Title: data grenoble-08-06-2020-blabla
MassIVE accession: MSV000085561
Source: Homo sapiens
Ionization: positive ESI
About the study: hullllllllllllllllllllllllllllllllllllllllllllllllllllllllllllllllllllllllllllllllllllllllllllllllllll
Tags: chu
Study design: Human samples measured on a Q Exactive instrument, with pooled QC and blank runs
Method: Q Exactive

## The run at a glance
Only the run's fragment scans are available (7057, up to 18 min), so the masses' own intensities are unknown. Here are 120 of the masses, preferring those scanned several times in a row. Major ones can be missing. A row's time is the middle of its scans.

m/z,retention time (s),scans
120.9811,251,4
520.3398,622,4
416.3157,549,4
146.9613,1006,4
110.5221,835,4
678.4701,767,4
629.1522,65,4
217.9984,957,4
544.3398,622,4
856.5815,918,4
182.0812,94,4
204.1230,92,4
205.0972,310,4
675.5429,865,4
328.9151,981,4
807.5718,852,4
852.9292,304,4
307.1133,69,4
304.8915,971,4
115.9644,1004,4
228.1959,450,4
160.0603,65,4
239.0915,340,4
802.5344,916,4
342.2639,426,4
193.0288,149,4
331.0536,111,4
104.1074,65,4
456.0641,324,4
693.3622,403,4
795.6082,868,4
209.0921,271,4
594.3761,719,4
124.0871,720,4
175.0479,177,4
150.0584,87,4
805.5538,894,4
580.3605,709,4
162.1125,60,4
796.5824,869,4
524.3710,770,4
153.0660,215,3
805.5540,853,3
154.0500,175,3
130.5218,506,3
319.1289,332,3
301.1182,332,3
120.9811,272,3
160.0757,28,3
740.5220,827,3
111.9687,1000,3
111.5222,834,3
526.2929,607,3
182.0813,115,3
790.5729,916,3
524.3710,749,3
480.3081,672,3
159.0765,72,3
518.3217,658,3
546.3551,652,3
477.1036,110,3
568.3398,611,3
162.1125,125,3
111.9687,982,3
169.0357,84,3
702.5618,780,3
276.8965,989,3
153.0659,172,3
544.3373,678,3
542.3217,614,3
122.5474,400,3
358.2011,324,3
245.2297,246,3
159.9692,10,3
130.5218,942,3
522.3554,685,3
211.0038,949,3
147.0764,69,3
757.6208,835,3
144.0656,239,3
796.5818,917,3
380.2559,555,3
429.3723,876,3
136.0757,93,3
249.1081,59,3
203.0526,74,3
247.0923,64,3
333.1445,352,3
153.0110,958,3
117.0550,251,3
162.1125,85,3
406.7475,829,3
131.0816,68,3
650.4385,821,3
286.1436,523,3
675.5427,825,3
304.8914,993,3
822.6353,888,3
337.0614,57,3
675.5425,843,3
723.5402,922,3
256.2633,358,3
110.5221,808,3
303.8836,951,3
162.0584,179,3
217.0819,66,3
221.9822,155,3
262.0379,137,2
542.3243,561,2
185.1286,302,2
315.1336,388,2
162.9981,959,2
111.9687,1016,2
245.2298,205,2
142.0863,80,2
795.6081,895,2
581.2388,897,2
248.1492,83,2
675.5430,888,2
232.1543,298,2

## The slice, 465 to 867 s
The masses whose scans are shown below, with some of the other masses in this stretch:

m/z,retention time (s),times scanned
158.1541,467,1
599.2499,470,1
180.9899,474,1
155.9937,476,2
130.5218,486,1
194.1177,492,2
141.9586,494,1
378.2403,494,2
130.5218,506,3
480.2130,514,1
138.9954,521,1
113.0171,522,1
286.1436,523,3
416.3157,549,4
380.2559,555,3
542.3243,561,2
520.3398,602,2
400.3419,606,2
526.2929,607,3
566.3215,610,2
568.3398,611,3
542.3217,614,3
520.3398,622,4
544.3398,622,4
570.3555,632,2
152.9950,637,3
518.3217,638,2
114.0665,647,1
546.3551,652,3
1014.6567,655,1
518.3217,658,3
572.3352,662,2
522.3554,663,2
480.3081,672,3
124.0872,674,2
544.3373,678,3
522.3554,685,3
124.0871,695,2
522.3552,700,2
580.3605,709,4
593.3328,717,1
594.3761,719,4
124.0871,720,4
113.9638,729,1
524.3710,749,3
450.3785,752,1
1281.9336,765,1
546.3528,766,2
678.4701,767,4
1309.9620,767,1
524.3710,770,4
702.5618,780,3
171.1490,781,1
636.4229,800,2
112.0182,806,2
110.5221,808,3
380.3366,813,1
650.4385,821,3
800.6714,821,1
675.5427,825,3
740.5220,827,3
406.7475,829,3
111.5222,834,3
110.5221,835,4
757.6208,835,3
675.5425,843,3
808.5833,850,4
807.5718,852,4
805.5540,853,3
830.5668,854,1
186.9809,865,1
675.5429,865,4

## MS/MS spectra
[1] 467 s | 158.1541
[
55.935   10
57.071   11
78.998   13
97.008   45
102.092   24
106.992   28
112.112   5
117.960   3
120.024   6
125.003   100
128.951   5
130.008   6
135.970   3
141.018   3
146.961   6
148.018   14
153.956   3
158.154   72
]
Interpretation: Best ion formula, uncertain: C9H20NO+. Some main peaks are unassigned, so the spectrum may be mixed.

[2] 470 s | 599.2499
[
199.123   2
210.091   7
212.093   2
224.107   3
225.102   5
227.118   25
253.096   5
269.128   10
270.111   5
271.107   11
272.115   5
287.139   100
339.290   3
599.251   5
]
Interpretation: C33H35N4O7+; most likely C33H34N4O7 as [M+H]+. No structure assigned.

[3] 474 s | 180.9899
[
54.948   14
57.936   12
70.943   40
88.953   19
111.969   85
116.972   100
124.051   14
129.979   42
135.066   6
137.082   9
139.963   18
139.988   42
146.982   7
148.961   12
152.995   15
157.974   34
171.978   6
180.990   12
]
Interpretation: Likely inorganic or metal-containing ion.

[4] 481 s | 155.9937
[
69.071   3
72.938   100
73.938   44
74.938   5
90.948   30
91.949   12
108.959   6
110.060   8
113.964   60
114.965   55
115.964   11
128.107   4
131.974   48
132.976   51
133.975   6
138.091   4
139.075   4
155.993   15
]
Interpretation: Likely inorganic or metal-containing ion.

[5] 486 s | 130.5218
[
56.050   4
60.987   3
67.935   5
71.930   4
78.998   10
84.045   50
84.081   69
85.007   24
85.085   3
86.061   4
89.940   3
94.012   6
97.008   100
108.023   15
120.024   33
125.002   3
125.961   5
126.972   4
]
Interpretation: Formula: undetermined. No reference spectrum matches.

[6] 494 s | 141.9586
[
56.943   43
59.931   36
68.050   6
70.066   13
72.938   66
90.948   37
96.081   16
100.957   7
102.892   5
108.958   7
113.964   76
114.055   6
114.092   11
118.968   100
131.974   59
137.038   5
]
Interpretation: Likely inorganic or metal-containing ion.

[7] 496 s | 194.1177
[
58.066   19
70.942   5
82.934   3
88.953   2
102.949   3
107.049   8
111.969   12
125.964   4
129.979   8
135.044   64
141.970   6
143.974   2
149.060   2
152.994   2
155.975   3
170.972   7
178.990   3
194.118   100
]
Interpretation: Best ion formula, uncertain: C11H16NO2+. This spectrum alone may not be enough to confirm it.
Annotated peaks: 194.118: precursor | 135.044: C8H7O2+ loss of C3H9N | 107.049: C7H7O+ loss of C4H9NO | 58.066: C3H8N+

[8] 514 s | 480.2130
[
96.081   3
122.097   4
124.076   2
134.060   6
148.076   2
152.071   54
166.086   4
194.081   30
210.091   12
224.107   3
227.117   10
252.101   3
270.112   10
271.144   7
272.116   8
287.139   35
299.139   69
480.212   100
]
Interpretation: C26H30N3O6+; most likely C26H29N3O6 as [M+H]+. No structure assigned.

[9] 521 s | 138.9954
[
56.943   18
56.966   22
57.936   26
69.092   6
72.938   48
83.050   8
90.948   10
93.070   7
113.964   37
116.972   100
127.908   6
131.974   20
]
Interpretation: Likely inorganic or metal-containing ion.

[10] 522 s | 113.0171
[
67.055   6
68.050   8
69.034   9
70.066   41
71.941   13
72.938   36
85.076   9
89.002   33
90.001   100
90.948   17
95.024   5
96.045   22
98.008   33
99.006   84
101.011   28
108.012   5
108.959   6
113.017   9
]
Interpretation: Formula: undetermined. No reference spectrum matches.

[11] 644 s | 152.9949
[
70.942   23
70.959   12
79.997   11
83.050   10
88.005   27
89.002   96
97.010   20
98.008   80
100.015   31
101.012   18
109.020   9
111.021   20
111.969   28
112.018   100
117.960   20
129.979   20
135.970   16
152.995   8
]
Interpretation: Precursor loses NH3 to 135.970. Formula: undetermined. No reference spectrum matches.

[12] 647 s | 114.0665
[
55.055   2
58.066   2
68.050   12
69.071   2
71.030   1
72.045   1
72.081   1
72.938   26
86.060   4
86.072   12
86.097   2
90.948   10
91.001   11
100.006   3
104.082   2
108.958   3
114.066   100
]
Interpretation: Best ion formula, uncertain: C4H8N3O+. This spectrum alone may not be enough to confirm it.

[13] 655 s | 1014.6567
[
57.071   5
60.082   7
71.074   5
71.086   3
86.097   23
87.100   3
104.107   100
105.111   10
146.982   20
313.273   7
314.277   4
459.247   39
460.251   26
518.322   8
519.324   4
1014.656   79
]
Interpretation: The ion is C48H100N2NaO14P2+. What was isolated is the M+1 isotope of that ion.

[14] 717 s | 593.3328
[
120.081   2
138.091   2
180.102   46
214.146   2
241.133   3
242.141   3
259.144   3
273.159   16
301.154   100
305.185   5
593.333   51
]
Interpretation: The ion is C33H45N4O6+.

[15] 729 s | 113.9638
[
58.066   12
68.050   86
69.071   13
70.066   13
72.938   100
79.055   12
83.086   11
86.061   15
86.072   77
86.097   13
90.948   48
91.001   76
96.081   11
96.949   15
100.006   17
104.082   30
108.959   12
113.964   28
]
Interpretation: Probably not a sample metabolite as such: iron adduct ion, FeC2H4NO+.

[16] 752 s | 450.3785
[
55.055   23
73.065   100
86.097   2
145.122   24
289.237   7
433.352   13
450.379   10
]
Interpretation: C24H52NO6+; most likely C24H48O6 as [M+NH4]+. No structure assigned.
Possible structures for C24H48O6 [M+NH4]+ (probability): 0.48 1,6,11,16,21,26-hexaoxacyclotriacontane, C1CCOCCCCOCCCCOCCCCOCCCCOCCCCOC1 | 0.52 not listed
Annotated peaks: 450.379: precursor | 145.122: C8H17O2+ | 73.065: C4H9O+ | 55.055: C4H7+

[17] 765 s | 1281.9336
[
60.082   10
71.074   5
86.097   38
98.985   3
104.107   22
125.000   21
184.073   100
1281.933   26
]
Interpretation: Low-mass fragments fit 104.107 C5H14NO+, 86.097 C5H12N+. Often a marker: 104.107 (choline); isomers are possible. Formula: undetermined. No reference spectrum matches.

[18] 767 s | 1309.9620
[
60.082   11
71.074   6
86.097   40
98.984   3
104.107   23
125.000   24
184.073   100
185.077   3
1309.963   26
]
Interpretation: Low-mass fragments fit 104.107 C5H14NO+, 86.097 C5H12N+. Often a marker: 104.107 (choline); isomers are possible. Formula: undetermined. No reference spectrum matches.

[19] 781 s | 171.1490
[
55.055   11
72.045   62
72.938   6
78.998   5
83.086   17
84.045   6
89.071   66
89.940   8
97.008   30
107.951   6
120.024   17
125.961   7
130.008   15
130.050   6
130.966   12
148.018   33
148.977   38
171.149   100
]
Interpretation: Best ion formula, uncertain: C9H19N2O+. Possibly formed in the source.

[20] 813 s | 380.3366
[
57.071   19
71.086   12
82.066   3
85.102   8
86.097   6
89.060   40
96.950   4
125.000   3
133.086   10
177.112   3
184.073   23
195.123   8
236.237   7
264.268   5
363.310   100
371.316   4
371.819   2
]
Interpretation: The ion is C20H46NO5+.

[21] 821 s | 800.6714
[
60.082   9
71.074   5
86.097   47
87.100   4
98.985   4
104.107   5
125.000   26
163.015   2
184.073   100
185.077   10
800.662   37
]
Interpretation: [M+H]+ of SM 41:2;O2, C46H91N2O6P. What was isolated is the M+1 isotope of that ion.

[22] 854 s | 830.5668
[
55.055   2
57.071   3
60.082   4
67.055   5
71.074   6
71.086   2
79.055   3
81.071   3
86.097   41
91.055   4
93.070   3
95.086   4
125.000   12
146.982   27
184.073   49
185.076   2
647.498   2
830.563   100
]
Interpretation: Low-mass fragments fit 95.086 C7H11+, 93.070 C7H9+, 91.055 C7H7+, 86.097 C5H12N+, 81.071 C6H9+, 79.055 C6H7+, 67.055 C5H7+. Formula: undetermined. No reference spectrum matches.

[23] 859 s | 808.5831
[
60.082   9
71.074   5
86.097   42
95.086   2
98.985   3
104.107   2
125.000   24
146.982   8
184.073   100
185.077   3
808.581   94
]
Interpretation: Best ion formula, uncertain: C44H84NNaO8P+.
Annotated peaks: 808.581: precursor | 146.982: C2H5NaO4P+ | 86.097: C5H12N+ | 60.082: C3H10N+

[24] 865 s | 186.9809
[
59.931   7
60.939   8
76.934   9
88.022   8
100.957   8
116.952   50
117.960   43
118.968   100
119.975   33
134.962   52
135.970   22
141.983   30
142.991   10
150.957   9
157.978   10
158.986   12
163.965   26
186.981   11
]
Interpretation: Likely inorganic or metal-containing ion.

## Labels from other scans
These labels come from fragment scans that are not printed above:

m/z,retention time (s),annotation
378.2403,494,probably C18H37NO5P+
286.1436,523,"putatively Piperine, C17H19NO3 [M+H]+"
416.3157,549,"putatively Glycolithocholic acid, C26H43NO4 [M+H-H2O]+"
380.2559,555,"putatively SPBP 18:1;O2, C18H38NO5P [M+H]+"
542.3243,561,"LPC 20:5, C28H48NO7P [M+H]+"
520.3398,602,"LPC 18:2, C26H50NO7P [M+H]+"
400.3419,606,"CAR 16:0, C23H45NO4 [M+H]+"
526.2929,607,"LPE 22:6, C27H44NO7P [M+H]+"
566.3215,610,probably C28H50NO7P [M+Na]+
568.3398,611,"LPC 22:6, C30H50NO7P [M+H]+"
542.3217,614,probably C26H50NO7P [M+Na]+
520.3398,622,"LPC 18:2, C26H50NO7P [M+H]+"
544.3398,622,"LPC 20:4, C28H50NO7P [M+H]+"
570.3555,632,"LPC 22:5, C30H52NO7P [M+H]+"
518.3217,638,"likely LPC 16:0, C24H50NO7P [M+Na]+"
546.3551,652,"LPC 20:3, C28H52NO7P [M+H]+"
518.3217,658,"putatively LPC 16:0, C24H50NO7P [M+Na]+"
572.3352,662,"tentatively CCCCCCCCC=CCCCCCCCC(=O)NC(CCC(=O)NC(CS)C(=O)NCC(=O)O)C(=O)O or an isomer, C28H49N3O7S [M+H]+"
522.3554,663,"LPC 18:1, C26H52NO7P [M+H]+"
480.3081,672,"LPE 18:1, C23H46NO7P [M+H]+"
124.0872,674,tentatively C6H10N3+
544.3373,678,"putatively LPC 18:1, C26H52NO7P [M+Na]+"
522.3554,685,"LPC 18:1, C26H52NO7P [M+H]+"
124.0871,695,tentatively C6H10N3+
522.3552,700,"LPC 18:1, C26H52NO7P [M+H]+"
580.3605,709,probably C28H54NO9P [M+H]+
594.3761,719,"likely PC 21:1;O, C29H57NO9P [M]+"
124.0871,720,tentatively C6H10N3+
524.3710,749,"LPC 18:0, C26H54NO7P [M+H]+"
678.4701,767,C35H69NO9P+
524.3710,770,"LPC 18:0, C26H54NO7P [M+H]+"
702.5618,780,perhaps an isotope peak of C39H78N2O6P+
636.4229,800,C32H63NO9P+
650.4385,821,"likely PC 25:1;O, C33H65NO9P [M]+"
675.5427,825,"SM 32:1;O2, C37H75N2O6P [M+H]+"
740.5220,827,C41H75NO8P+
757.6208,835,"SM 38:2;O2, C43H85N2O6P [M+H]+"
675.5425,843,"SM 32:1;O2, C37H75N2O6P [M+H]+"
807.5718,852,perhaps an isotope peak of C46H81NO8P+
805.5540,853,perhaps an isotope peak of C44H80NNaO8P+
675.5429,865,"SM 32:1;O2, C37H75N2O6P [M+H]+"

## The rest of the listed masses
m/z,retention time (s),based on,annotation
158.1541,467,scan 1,tentatively C9H20NO+ (the spectrum may be mixed)
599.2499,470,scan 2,probably C33H34N4O7 [M+H]+
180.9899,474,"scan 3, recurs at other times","probably an inorganic or metal-containing ion (perhaps background, or a peak's tail)"
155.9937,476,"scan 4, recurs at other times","probably an inorganic or metal-containing ion (perhaps background, or a peak's tail)"
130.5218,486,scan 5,no label
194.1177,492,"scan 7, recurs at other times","tentatively C11H16NO2+ (perhaps background, or a peak's tail)"
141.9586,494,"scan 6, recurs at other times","probably an inorganic or metal-containing ion (perhaps background, or a peak's tail)"
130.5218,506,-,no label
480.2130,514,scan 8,probably C26H29N3O6 [M+H]+
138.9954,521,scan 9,probably an inorganic or metal-containing ion
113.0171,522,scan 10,no label
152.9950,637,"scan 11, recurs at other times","no label (perhaps background, or a peak's tail)"
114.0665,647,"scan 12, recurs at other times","tentatively C4H8N3O+ (perhaps background, or a peak's tail)"
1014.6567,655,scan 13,perhaps an isotope peak of C48H100N2NaO14P2+
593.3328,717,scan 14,probably C33H45N4O6+
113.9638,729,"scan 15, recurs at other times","probably an iron adduct ion (perhaps background, or a peak's tail)"
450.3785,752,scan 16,probably C24H48O6 [M+NH4]+
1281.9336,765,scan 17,no label
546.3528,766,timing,probably [M+Na]+ of the molecule that gives 524.3710 (LPC 18:0)
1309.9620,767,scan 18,no label
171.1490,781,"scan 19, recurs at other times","tentatively C9H19N2O+ (perhaps background, or a peak's tail)"
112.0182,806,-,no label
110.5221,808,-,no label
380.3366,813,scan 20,"probably C20H46NO5+, in a PEG-type series, so probably a contaminant"
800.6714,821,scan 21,perhaps an isotope peak of C46H92N2O6P+
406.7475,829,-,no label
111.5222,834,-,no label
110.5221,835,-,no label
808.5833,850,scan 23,tentatively C44H84NNaO8P+
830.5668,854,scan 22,no label
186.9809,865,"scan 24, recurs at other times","probably an inorganic or metal-containing ion (perhaps background, or a peak's tail)"

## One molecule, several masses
- At 770 s, 2 masses probably come from one molecule, LPC 18:0 (C26H54NO7P): 524.3710 [M+H]+ and 546.3528 [M+Na]+.